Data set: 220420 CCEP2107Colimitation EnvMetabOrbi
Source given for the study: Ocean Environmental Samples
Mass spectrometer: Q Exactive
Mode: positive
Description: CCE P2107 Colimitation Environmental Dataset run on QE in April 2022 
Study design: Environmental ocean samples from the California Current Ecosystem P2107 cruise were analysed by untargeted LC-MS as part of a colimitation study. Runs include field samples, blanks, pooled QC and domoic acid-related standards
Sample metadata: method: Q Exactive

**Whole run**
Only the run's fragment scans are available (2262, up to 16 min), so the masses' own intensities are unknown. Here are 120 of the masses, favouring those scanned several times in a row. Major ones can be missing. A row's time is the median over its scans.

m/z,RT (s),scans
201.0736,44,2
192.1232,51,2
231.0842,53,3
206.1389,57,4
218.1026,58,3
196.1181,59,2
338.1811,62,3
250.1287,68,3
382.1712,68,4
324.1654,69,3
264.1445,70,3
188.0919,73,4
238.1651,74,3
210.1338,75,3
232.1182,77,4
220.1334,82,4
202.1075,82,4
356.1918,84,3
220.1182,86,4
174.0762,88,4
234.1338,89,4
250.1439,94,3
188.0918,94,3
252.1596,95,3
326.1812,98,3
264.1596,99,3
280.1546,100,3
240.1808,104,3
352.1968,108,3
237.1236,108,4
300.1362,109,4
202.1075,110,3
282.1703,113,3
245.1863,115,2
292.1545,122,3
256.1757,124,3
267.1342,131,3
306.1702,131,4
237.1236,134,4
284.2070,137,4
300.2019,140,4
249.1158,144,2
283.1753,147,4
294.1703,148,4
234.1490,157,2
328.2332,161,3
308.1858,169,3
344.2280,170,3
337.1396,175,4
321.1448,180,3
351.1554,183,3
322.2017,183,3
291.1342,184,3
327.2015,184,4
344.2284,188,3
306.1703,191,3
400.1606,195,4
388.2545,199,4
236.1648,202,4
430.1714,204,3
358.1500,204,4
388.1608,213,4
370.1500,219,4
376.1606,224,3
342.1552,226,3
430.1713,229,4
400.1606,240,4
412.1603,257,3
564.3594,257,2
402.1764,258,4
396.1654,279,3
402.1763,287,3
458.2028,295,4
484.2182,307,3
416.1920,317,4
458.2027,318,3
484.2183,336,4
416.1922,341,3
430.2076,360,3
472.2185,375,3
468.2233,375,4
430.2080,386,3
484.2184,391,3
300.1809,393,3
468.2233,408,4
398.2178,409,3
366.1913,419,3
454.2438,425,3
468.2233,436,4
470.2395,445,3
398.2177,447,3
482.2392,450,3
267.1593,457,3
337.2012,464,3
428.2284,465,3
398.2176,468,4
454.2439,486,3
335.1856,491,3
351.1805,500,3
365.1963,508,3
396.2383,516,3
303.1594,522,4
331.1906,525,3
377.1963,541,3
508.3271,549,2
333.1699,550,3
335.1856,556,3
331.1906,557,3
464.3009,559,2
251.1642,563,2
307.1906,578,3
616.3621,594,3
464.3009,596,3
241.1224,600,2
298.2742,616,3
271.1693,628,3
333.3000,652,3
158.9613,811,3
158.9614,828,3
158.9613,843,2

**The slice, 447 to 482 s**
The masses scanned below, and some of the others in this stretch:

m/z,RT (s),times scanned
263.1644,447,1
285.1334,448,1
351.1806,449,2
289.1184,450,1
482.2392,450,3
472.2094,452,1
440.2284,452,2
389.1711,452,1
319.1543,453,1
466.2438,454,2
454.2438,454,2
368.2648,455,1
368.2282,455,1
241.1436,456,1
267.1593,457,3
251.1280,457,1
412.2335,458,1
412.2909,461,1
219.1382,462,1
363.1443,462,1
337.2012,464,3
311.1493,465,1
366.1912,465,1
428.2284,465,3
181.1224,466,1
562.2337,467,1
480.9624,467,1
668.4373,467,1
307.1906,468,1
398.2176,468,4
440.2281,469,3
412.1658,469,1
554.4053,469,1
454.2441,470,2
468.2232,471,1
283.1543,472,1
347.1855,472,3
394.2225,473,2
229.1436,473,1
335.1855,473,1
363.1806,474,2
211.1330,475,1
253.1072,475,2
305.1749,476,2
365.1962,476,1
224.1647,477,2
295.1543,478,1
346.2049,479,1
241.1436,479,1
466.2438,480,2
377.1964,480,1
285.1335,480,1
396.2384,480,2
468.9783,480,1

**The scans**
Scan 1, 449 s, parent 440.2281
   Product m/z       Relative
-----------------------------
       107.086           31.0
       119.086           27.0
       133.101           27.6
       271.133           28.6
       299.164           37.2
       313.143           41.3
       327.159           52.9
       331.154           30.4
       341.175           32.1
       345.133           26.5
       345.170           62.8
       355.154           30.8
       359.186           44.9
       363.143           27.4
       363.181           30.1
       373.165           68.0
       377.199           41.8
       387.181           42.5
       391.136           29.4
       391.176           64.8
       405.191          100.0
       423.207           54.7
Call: C22H34NO8+; most likely C22H30O8 as [M+NH4]+. No structure assigned.
Peaks: m/z 107.086 C8H11+; m/z 119.086 C9H11+; m/z 133.101 C10H13+; m/z 299.164 C19H23O3+; m/z 313.143 C19H21O4+; m/z 327.159 C20H23O4+; m/z 331.154 C19H23O5+; m/z 341.175 C21H25O4+; m/z 345.170 C20H25O5+; m/z 355.154 C21H23O5+; m/z 359.186 C21H27O5+; m/z 363.181 C20H27O6+; m/z 373.165 C21H25O6+; m/z 387.181 C22H27O6+; m/z 391.176 C21H27O7+; m/z 405.191 C22H29O7+

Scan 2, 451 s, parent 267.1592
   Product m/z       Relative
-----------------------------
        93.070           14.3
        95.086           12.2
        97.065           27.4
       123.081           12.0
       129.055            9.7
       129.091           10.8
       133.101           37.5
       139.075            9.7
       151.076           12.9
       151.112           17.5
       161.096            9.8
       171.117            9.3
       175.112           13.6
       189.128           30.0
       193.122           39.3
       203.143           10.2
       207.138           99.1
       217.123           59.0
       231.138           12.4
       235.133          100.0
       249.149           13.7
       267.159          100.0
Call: Ion formula C15H23O4+; adduct and structure open.
Peaks: m/z 93.070 C7H9+; m/z 95.086 C7H11+; m/z 97.065 C6H9O+; m/z 123.081 C8H11O+; m/z 129.055 C6H9O3+; m/z 129.091 C7H13O2+; m/z 133.101 C10H13+; m/z 139.075 C8H11O2+; m/z 151.076 C9H11O2+; m/z 151.112 C10H15O+; m/z 161.096 C11H13O+; m/z 171.117 C13H15+; m/z 175.112 C12H15O+; m/z 189.128 C13H17O+; m/z 193.122 C12H17O2+; m/z 203.143 C14H19O+; m/z 207.138 C13H19O2+; m/z 217.123 C14H17O2+; m/z 231.138 C15H19O2+; m/z 235.133 C14H19O3+; m/z 249.149 C15H21O3+; m/z 267.159 precursor

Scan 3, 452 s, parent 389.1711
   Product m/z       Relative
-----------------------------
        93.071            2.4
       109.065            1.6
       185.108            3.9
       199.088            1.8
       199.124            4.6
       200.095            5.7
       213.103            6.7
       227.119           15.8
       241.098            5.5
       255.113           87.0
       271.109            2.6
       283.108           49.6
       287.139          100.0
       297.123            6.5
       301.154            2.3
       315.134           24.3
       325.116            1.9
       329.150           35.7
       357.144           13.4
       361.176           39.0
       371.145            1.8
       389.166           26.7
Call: C20H25N2O6+; most likely C20H24N2O6 as [M+H]+. No structure assigned.
Peaks: m/z 199.124 C13H15N2+; m/z 213.103 C13H13N2O+; m/z 227.119 C14H15N2O+; m/z 241.098 C14H13N2O2+; m/z 255.113 C15H15N2O2+; m/z 283.108 C16H15N2O3+; m/z 287.139 C16H19N2O3+; m/z 297.123 C17H17N2O3+; m/z 315.134 C17H19N2O4+; m/z 329.150 C18H21N2O4+; m/z 357.144 C19H21N2O5+; m/z 361.176 C19H25N2O5+

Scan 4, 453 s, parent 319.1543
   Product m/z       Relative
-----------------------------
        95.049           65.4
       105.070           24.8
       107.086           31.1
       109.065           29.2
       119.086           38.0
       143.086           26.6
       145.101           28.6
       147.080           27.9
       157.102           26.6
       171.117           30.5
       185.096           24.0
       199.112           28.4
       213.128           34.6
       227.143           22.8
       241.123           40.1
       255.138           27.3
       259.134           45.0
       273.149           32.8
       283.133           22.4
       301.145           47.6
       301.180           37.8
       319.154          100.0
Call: Ion formula C18H23O5+; adduct and structure open.
Peaks: m/z 95.049 C6H7O+; m/z 105.070 C8H9+; m/z 107.086 C8H11+; m/z 109.065 C7H9O+; m/z 119.086 C9H11+; m/z 143.086 C11H11+; m/z 147.080 C10H11O+; m/z 157.102 C12H13+; m/z 171.117 C13H15+; m/z 185.096 C13H13O+; m/z 199.112 C14H15O+; m/z 213.128 C15H17O+; m/z 227.143 C16H19O+; m/z 241.123 C16H17O2+; m/z 255.138 C17H19O2+; m/z 259.134 C16H19O3+; m/z 273.149 C17H21O3+; m/z 283.133 C18H19O3+; m/z 319.154 precursor

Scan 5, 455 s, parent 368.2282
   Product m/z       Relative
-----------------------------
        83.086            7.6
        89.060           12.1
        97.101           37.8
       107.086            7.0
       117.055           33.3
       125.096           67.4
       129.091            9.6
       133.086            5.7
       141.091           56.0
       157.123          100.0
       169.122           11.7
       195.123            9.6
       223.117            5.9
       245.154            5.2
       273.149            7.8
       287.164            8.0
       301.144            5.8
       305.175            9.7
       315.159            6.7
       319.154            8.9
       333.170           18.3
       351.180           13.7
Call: C16H34NO8+; most likely C16H30O8 as [M+NH4]+. No structure assigned.
Peaks: m/z 83.086 C6H11+; m/z 89.060 C4H9O2+; m/z 97.101 C7H13+; m/z 107.086 C8H11+; m/z 117.055 C5H9O3+; m/z 125.096 C8H13O+; m/z 129.091 C7H13O2+; m/z 133.086 C6H13O3+; m/z 141.091 C8H13O2+; m/z 157.123 C9H17O2+; m/z 169.122 C10H17O2+; m/z 195.123 C8H19O5+; m/z 223.117 C9H19O6+

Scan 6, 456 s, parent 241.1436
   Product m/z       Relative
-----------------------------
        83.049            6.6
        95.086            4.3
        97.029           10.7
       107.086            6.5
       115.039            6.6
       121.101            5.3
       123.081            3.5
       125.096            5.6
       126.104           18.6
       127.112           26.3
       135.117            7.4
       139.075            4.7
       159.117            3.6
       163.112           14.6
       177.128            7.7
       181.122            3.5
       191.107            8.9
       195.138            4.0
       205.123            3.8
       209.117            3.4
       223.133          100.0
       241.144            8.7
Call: C13H21O4+; most likely C13H20O4 as [M+H]+. No structure assigned.
Peaks: m/z 83.049 C5H7O+; m/z 95.086 C7H11+; m/z 97.029 C5H5O2+; m/z 107.086 C8H11+; m/z 115.039 C5H7O3+; m/z 121.101 C9H13+; m/z 125.096 C8H13O+; m/z 127.112 C8H15O+; m/z 135.117 C10H15+; m/z 139.075 C8H11O2+; m/z 163.112 C11H15O+; m/z 177.128 C12H17O+; m/z 191.107 C12H15O2+; m/z 195.138 C12H19O2+; m/z 223.133 C13H19O3+; m/z 241.144 precursor

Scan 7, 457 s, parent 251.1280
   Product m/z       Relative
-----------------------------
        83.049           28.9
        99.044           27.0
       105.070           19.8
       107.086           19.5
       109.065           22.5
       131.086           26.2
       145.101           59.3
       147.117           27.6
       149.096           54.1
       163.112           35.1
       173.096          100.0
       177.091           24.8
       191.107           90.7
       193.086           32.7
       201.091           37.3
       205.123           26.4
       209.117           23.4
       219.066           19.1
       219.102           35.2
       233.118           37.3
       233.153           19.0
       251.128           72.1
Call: Ion formula C14H19O4+; adduct and structure open.
Peaks: m/z 83.049 C5H7O+; m/z 99.044 C5H7O2+; m/z 105.070 C8H9+; m/z 107.086 C8H11+; m/z 109.065 C7H9O+; m/z 131.086 C10H11+; m/z 147.117 C11H15+; m/z 149.096 C10H13O+; m/z 163.112 C11H15O+; m/z 173.096 C12H13O+; m/z 177.091 C11H13O2+; m/z 191.107 C12H15O2+; m/z 193.086 C11H13O3+; m/z 201.091 C13H13O2+; m/z 205.123 C13H17O2+; m/z 209.117 C12H17O3+; m/z 219.102 C13H15O3+; m/z 233.118 C14H17O3+; m/z 251.128 precursor

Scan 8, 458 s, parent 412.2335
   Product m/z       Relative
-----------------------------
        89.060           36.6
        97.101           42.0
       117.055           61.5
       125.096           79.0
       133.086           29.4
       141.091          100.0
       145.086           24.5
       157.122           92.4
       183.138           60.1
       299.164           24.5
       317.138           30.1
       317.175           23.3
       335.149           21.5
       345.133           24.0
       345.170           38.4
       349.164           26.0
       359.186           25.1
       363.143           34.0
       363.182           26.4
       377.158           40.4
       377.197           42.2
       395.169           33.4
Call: C21H34NO7+; most likely C21H30O7 as [M+NH4]+. No structure assigned.
Peaks: m/z 89.060 C4H9O2+; m/z 97.101 C7H13+; m/z 117.055 C5H9O3+; m/z 125.096 C8H13O+; m/z 133.086 C6H13O3+; m/z 141.091 C8H13O2+; m/z 157.122 C9H17O2+; m/z 183.138 C11H19O2+; m/z 299.164 C19H23O3+; m/z 317.138 C18H21O5+; m/z 317.175 C19H25O4+; m/z 335.149 C18H23O6+; m/z 345.170 C20H25O5+; m/z 349.164 C19H25O6+; m/z 359.186 C21H27O5+; m/z 363.182 C20H27O6+; m/z 377.197 C21H29O6+

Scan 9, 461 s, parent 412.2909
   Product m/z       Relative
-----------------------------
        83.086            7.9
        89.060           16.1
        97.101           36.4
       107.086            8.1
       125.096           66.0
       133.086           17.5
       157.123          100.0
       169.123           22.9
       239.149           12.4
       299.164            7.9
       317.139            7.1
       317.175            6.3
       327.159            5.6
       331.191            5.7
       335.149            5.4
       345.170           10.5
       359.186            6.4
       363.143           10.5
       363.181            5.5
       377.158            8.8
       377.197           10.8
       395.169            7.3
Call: C19H42NO8+; most likely C19H38O8 as [M+NH4]+. No structure assigned. Likely class: Fatty Acyls.
Peaks: m/z 83.086 C6H11+; m/z 89.060 C4H9O2+; m/z 97.101 C7H13+; m/z 107.086 C8H11+; m/z 125.096 C8H13O+; m/z 133.086 C6H13O3+; m/z 157.123 C9H17O2+; m/z 169.123 C10H17O2+; m/z 239.149 C10H23O6+

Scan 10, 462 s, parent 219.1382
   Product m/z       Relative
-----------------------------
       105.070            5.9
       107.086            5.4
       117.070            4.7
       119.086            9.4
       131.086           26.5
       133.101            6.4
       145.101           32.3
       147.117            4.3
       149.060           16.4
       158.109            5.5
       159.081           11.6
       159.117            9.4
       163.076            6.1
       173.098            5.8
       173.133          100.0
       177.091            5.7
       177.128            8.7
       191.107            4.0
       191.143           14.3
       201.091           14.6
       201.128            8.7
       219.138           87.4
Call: Ion formula C14H19O2+; adduct and structure open.
Peaks: m/z 105.070 C8H9+; m/z 107.086 C8H11+; m/z 117.070 C9H9+; m/z 119.086 C9H11+; m/z 131.086 C10H11+; m/z 133.101 C10H13+; m/z 147.117 C11H15+; m/z 149.060 C9H9O2+; m/z 159.081 C11H11O+; m/z 159.117 C12H15+; m/z 163.076 C10H11O2+; m/z 173.133 C13H17+; m/z 177.091 C11H13O2+; m/z 177.128 C12H17O+; m/z 191.143 C13H19O+; m/z 201.128 C14H17O+; m/z 219.138 precursor

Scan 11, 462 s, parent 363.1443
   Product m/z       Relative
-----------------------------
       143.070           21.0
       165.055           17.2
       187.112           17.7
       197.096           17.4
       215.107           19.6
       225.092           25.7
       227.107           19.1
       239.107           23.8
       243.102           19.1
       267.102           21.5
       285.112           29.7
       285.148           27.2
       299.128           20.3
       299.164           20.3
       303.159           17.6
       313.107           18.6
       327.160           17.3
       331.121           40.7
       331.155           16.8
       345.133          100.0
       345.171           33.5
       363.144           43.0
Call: C19H23O7+; most likely C19H22O7 as [M+H]+. No structure assigned.
Peaks: m/z 143.070 C7H11O3+; m/z 165.055 C9H9O3+; m/z 187.112 C13H15O+; m/z 197.096 C14H13O+; m/z 215.107 C14H15O2+; m/z 225.092 C15H13O2+; m/z 227.107 C15H15O2+; m/z 239.107 C16H15O2+; m/z 243.102 C15H15O3+; m/z 267.102 C17H15O3+; m/z 285.112 C17H17O4+; m/z 285.148 C18H21O3+; m/z 299.128 C18H19O4+; m/z 313.107 C18H17O5+; m/z 345.133 C19H21O6+; m/z 363.144 precursor

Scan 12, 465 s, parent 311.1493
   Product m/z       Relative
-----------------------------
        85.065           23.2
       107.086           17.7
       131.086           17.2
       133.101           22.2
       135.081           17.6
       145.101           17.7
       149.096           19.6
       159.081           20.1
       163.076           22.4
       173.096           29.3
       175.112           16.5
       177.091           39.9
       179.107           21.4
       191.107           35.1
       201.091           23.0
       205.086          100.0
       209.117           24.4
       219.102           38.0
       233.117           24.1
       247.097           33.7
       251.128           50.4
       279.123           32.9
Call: C16H23O6+; most likely C16H22O6 as [M+H]+. No structure assigned.
Chance of each structure for C16H22O6 [M+H]+: COC(=O)CCc1oc(CCCC(C)=O)c(C)c1C(=O)OC, p=0.13; trimethyl 6,7-dimethylidenecyclooctane-1,1,4-tricarboxylate, C=C1CC(C(=O)OC)CCC(C(=O)OC)(C(=O)OC)CC1=C, p=0.03; none of these, p=0.84
Peaks: m/z 85.065 C5H9O+; m/z 107.086 C8H11+; m/z 131.086 C10H11+; m/z 133.101 C10H13+; m/z 135.081 C9H11O+; m/z 149.096 C10H13O+; m/z 159.081 C11H11O+; m/z 163.076 C10H11O2+; m/z 173.096 C12H13O+; m/z 175.112 C12H15O+; m/z 177.091 C11H13O2+; m/z 179.107 C11H15O2+; m/z 191.107 C12H15O2+; m/z 201.091 C13H13O2+; m/z 205.086 C12H13O3+; m/z 209.117 C12H17O3+; m/z 219.102 C13H15O3+; m/z 233.117 C14H17O3+; m/z 247.097 C14H15O4+; m/z 251.128 C14H19O4+; m/z 279.123 C15H19O5+

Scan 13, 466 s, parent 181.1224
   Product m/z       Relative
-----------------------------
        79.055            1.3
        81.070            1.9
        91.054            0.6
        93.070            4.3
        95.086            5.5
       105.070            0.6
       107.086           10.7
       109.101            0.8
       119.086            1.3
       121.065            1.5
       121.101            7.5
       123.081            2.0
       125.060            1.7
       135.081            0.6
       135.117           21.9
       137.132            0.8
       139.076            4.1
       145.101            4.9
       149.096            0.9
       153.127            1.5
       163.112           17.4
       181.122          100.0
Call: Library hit: Dihydroactinidiolide; C11H16O2; [M+H]+; CC1(C)CCCC2(C)OC(=O)C=C12. Isomers are not excluded.
Peaks: m/z 79.055 C6H7+; m/z 81.070 C6H9+; m/z 91.054 C7H7+; m/z 93.070 C7H9+; m/z 95.086 C7H11+; m/z 105.070 C8H9+; m/z 107.086 C8H11+; m/z 109.101 C8H13+; m/z 119.086 C9H11+; m/z 121.065 C8H9O+; m/z 121.101 C9H13+; m/z 123.081 C8H11O+; m/z 125.060 C7H9O2+; m/z 135.117 C10H15+; m/z 137.132 C10H17+; m/z 139.076 C8H11O2+; m/z 153.127 C10H17O+; m/z 163.112 C11H15O+; m/z 181.122 precursor

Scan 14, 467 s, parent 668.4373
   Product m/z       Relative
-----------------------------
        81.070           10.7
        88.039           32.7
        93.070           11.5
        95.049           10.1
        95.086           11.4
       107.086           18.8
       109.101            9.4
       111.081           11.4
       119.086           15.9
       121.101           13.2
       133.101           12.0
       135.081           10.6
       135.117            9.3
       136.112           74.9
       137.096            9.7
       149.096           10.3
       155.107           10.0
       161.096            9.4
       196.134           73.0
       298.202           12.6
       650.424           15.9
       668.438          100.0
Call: Ion formula C36H62NO10+; adduct and structure open.
Peaks: m/z 81.070 C6H9+; m/z 88.039 C3H6NO2+; m/z 93.070 C7H9+; m/z 95.049 C6H7O+; m/z 95.086 C7H11+; m/z 107.086 C8H11+; m/z 109.101 C8H13+; m/z 111.081 C7H11O+; m/z 119.086 C9H11+; m/z 121.101 C9H13+; m/z 133.101 C10H13+; m/z 135.081 C9H11O+; m/z 135.117 C10H15+; m/z 136.112 C9H14N+; m/z 137.096 C9H13O+; m/z 149.096 C10H13O+; m/z 155.107 C9H15O2+; m/z 161.096 C11H13O+; m/z 196.134 C11H18NO2+; m/z 298.202 C16H28NO4+; m/z 668.438 precursor

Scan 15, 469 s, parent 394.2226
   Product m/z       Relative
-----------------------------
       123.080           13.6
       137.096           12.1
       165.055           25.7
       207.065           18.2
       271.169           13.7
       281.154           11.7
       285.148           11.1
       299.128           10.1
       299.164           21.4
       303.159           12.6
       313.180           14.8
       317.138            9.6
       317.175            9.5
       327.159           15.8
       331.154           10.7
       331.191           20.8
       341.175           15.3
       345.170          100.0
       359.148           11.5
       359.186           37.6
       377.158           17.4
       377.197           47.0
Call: C21H32NO6+; most likely C21H28O6 as [M+NH4]+. No structure assigned.
Peaks: m/z 123.080 C8H11O+; m/z 137.096 C9H13O+; m/z 165.055 C9H9O3+; m/z 207.065 C11H11O4+; m/z 271.169 C18H23O2+; m/z 281.154 C19H21O2+; m/z 285.148 C18H21O3+; m/z 299.128 C18H19O4+; m/z 299.164 C19H23O3+; m/z 303.159 C18H23O4+; m/z 313.180 C20H25O3+; m/z 317.138 C18H21O5+; m/z 317.175 C19H25O4+; m/z 327.159 C20H23O4+; m/z 331.154 C19H23O5+; m/z 331.191 C20H27O4+; m/z 341.175 C21H25O4+; m/z 345.170 C20H25O5+; m/z 359.186 C21H27O5+; m/z 377.197 C21H29O6+

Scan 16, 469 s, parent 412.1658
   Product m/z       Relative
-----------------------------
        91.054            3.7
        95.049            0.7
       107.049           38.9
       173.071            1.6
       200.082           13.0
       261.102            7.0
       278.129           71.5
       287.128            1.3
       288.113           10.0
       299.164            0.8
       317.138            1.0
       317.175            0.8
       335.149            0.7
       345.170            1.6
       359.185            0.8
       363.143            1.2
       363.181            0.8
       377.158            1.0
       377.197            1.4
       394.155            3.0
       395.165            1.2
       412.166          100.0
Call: Coelenteramide, C25H21N3O3, [M+H]+, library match (level 2). SMILES OC(Cc1ccc(O)cc1)=Nc1ncc(-c2ccc(O)cc2)nc1Cc1ccccc1.
Peaks: m/z 91.054 C7H7+ benzyl/tropylium; m/z 107.049 C7H7O+ hydroxybenzyl; m/z 200.082 C11H10N3O+; m/z 261.102 C17H13N2O+ (piece *c1ncc(-c2ccc(O)cc2)nc1Cc1ccccc1); m/z 278.129 C17H16N3O+; m/z 288.113 C18H14N3O+; m/z 394.155 C25H20N3O2+; m/z 412.166 precursor

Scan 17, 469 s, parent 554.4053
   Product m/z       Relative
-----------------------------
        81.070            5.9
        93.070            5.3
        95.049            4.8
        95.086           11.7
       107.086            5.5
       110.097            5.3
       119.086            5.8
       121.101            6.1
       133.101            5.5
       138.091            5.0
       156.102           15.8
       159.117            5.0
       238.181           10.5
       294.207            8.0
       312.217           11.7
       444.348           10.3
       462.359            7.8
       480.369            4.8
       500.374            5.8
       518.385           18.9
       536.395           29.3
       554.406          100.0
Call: C31H56NO7+; most likely C31H55NO7 as [M+H]+. No structure assigned.
Peaks: m/z 81.070 C6H9+; m/z 93.070 C7H9+; m/z 95.049 C6H7O+; m/z 95.086 C7H11+; m/z 107.086 C8H11+; m/z 110.097 C7H12N+; m/z 119.086 C9H11+; m/z 121.101 C9H13+; m/z 133.101 C10H13+; m/z 138.091 C8H12NO+; m/z 156.102 C8H14NO2+; m/z 159.117 C12H15+; m/z 238.181 C14H24NO2+; m/z 294.207 C17H28NO3+; m/z 312.217 C17H30NO4+; m/z 444.348 C28H46NO3+; m/z 462.359 C28H48NO4+; m/z 480.369 C28H50NO5+; m/z 500.374 C31H50NO4+; m/z 518.385 C31H52NO5+; m/z 536.395 C31H54NO6+; m/z 554.406 precursor

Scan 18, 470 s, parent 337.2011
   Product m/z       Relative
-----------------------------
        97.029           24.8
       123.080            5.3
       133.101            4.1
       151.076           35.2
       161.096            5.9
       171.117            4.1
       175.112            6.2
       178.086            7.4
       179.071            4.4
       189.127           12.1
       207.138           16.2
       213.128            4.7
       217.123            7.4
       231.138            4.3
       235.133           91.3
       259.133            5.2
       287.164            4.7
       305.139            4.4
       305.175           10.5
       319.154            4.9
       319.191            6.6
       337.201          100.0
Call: C19H29O5+; most likely C19H28O5 as [M+H]+. No structure assigned.
Peaks: m/z 97.029 C5H5O2+; m/z 123.080 C8H11O+; m/z 133.101 C10H13+; m/z 151.076 C9H11O2+; m/z 161.096 C11H13O+; m/z 171.117 C13H15+; m/z 175.112 C12H15O+; m/z 179.071 C10H11O3+; m/z 189.127 C13H17O+; m/z 207.138 C13H19O2+; m/z 217.123 C14H17O2+; m/z 231.138 C15H19O2+; m/z 235.133 C14H19O3+; m/z 259.133 C16H19O3+; m/z 287.164 C18H23O3+; m/z 305.175 C18H25O4+; m/z 319.191 C19H27O4+; m/z 337.201 precursor

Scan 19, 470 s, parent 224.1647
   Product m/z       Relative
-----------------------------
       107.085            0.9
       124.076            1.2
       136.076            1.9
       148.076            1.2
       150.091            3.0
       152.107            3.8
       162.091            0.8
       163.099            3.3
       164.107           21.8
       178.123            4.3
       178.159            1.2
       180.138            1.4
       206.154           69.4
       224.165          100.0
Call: C13H22NO2+; most likely C13H21NO2 as [M+H]+. No structure assigned.
Peaks: m/z 150.091 C9H12NO+; m/z 152.107 C9H14NO+; m/z 164.107 C10H14NO+; m/z 178.123 C11H16NO+; m/z 206.154 C13H20NO+; m/z 224.165 precursor

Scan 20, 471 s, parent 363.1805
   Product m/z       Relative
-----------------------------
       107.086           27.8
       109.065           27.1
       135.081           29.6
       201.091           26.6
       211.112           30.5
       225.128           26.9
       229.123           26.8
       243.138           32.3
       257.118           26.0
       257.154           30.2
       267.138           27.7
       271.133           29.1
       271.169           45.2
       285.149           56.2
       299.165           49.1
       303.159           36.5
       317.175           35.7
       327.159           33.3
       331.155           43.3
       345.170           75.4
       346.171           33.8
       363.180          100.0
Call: Ion formula C20H27O6+; adduct and structure open.
Peaks: m/z 107.086 C8H11+; m/z 109.065 C7H9O+; m/z 135.081 C9H11O+; m/z 201.091 C13H13O2+; m/z 211.112 C15H15O+; m/z 225.128 C16H17O+; m/z 229.123 C15H17O2+; m/z 243.138 C16H19O2+; m/z 257.118 C16H17O3+; m/z 257.154 C17H21O2+; m/z 267.138 C18H19O2+; m/z 271.133 C17H19O3+; m/z 271.169 C18H23O2+; m/z 285.149 C18H21O3+; m/z 299.165 C19H23O3+; m/z 303.159 C18H23O4+; m/z 317.175 C19H25O4+; m/z 327.159 C20H23O4+; m/z 331.155 C19H23O5+; m/z 345.170 C20H25O5+; m/z 363.180 precursor

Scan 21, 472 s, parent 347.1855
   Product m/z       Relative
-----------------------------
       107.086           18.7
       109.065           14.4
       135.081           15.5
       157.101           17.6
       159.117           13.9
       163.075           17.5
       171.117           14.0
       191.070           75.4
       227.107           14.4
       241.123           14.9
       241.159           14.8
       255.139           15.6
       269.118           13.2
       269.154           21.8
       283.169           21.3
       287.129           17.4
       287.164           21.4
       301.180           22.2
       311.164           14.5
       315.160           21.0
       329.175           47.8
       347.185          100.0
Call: Ion formula C20H27O5+; adduct and structure open.
Peaks: m/z 107.086 C8H11+; m/z 109.065 C7H9O+; m/z 135.081 C9H11O+; m/z 157.101 C12H13+; m/z 159.117 C12H15+; m/z 163.075 C10H11O2+; m/z 171.117 C13H15+; m/z 191.070 C11H11O3+; m/z 227.107 C15H15O2+; m/z 241.123 C16H17O2+; m/z 241.159 C17H21O+; m/z 255.139 C17H19O2+; m/z 269.118 C17H17O3+; m/z 269.154 C18H21O2+; m/z 283.169 C19H23O2+; m/z 287.129 C17H19O4+; m/z 287.164 C18H23O3+; m/z 301.180 C19H25O3+; m/z 311.164 C20H23O3+; m/z 315.160 C19H23O4+; m/z 329.175 C20H25O4+; m/z 347.185 precursor

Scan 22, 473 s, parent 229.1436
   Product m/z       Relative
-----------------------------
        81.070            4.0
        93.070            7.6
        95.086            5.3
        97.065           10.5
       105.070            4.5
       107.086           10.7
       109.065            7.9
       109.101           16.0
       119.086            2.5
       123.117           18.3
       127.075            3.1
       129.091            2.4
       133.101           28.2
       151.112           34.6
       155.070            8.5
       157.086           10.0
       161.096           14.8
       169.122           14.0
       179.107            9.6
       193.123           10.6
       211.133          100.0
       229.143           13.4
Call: C12H21O4+; most likely C12H20O4 as [M+H]+. No structure assigned.
Peaks: m/z 93.070 C7H9+; m/z 95.086 C7H11+; m/z 97.065 C6H9O+; m/z 105.070 C8H9+; m/z 107.086 C8H11+; m/z 109.065 C7H9O+; m/z 109.101 C8H13+; m/z 123.117 C9H15+; m/z 133.101 C10H13+; m/z 151.112 C10H15O+; m/z 155.070 C8H11O3+; m/z 157.086 C8H13O3+; m/z 161.096 C11H13O+; m/z 169.122 C10H17O2+; m/z 179.107 C11H15O2+; m/z 193.123 C12H17O2+; m/z 211.133 C12H19O3+; m/z 229.143 precursor

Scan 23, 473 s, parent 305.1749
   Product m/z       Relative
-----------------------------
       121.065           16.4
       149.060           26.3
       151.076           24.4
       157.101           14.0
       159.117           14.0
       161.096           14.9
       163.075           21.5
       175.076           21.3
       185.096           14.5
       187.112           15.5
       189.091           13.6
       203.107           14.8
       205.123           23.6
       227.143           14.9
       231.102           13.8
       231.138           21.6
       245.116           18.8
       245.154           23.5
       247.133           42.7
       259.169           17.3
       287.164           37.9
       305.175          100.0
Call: Ion formula C18H25O4+; adduct and structure open.
Peaks: m/z 121.065 C8H9O+; m/z 149.060 C9H9O2+; m/z 151.076 C9H11O2+; m/z 157.101 C12H13+; m/z 159.117 C12H15+; m/z 161.096 C11H13O+; m/z 163.075 C10H11O2+; m/z 175.076 C11H11O2+; m/z 185.096 C13H13O+; m/z 187.112 C13H15O+; m/z 189.091 C12H13O2+; m/z 203.107 C13H15O2+; m/z 205.123 C13H17O2+; m/z 227.143 C16H19O+; m/z 231.102 C14H15O3+; m/z 231.138 C15H19O2+; m/z 245.154 C16H21O2+; m/z 247.133 C15H19O3+; m/z 259.169 C17H23O2+; m/z 287.164 C18H23O3+; m/z 305.175 precursor

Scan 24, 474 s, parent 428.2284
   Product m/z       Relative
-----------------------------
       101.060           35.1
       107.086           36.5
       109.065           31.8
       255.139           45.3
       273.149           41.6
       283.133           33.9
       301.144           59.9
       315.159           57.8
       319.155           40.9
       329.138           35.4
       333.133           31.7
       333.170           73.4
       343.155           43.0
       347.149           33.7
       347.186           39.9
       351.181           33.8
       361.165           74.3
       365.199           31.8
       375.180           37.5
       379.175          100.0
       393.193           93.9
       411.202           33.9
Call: C21H34NO8+; most likely C21H30O8 as [M+NH4]+. No structure assigned.
Peaks: m/z 101.060 C5H9O2+; m/z 107.086 C8H11+; m/z 109.065 C7H9O+; m/z 283.133 C18H19O3+; m/z 301.144 C18H21O4+; m/z 315.159 C19H23O4+; m/z 319.155 C18H23O5+; m/z 329.138 C19H21O5+; m/z 333.133 C18H21O6+; m/z 333.170 C19H25O5+; m/z 343.155 C20H23O5+; m/z 347.149 C19H23O6+; m/z 347.186 C20H27O5+; m/z 351.181 C19H27O6+; m/z 361.165 C20H25O6+; m/z 375.180 C21H27O6+; m/z 379.175 C20H27O7+; m/z 411.202 C21H31O8+

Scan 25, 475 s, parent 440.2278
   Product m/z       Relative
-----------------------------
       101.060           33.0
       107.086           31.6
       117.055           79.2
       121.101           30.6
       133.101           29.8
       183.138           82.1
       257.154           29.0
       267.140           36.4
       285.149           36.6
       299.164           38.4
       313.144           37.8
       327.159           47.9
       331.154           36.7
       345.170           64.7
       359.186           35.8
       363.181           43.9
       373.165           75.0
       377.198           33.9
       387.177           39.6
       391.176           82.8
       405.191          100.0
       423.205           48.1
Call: C22H34NO8+; most likely C22H30O8 as [M+NH4]+. No structure assigned.
Peaks: m/z 101.060 C5H9O2+; m/z 107.086 C8H11+; m/z 117.055 C5H9O3+; m/z 121.101 C9H13+; m/z 133.101 C10H13+; m/z 183.138 C11H19O2+; m/z 257.154 C17H21O2+; m/z 299.164 C19H23O3+; m/z 313.144 C19H21O4+; m/z 327.159 C20H23O4+; m/z 331.154 C19H23O5+; m/z 345.170 C20H25O5+; m/z 359.186 C21H27O5+; m/z 363.181 C20H27O6+; m/z 373.165 C21H25O6+; m/z 391.176 C21H27O7+; m/z 405.191 C22H29O7+

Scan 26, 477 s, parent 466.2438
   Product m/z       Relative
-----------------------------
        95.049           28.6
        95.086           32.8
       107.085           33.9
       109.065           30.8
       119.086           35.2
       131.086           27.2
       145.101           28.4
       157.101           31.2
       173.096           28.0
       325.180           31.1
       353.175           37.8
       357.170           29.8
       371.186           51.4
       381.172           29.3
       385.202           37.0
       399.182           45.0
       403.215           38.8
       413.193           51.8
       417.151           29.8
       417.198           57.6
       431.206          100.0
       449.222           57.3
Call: C24H36NO8+; most likely C24H32O8 as [M+NH4]+. No structure assigned.
Peaks: m/z 95.049 C6H7O+; m/z 95.086 C7H11+; m/z 107.085 C8H11+; m/z 109.065 C7H9O+; m/z 119.086 C9H11+; m/z 131.086 C10H11+; m/z 157.101 C12H13+; m/z 173.096 C12H13O+; m/z 325.180 C21H25O3+; m/z 353.175 C22H25O4+; m/z 357.170 C21H25O5+; m/z 371.186 C22H27O5+; m/z 385.202 C23H29O5+; m/z 431.206 C24H31O7+

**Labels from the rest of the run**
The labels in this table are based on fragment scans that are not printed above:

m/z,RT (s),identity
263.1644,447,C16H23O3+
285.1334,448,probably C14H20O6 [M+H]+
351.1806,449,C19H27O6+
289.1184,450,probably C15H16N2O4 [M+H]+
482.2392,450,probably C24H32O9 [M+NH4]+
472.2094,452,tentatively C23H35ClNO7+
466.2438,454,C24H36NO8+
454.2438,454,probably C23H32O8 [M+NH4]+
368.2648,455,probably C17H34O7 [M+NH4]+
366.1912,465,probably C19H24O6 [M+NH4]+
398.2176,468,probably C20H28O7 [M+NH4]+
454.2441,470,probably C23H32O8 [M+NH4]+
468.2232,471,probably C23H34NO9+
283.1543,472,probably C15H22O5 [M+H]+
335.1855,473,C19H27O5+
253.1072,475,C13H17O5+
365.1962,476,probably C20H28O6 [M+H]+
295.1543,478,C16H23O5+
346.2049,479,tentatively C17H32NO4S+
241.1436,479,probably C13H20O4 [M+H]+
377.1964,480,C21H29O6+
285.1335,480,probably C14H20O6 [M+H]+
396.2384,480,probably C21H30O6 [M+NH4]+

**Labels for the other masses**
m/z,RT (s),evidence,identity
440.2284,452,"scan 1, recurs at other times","probably C22H30O8 [M+NH4]+ (perhaps background, or a peak's tail)"
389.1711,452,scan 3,probably C20H24N2O6 [M+H]+
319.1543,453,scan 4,C18H23O5+
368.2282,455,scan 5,probably C16H30O8 [M+NH4]+
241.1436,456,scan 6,probably C13H20O4 [M+H]+
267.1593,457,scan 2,C15H23O4+
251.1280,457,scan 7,C14H19O4+
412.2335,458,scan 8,probably C21H30O7 [M+NH4]+
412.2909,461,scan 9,probably C19H38O8 [M+NH4]+
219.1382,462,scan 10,C14H19O2+
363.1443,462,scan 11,probably C19H22O7 [M+H]+
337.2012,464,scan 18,probably C19H28O5 [M+H]+
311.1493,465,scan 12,probably C16H22O6 [M+H]+
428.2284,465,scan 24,probably C21H30O8 [M+NH4]+
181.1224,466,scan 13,"putatively Dihydroactinidiolide, C11H16O2 [M+H]+"
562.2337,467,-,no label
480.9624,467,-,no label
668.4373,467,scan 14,C36H62NO10+
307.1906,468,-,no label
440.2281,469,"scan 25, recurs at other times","probably C22H30O8 [M+NH4]+ (perhaps background, or a peak's tail)"
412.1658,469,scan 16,"putatively Coelenteramide, C25H21N3O3 [M+H]+"
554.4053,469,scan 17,probably C31H55NO7 [M+H]+
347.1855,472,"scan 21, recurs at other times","C20H27O5+ (perhaps background, or a peak's tail)"
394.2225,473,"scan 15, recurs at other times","probably C21H28O6 [M+NH4]+ (perhaps background, or a peak's tail)"
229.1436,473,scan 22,probably C12H20O4 [M+H]+
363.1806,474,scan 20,C20H27O6+
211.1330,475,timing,probably [M+H-H2O]+ of the molecule that gives 229.1436 (C12H20O4)
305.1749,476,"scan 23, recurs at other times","C18H25O4+ (perhaps background, or a peak's tail)"
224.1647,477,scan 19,probably C13H21NO2 [M+H]+
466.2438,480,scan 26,probably C24H32O8 [M+NH4]+
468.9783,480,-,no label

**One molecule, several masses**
- At 473 s, 2 masses probably come from one molecule, C12H20O4: 229.1436 [M+H]+ and 211.1330 [M+H-H2O]+.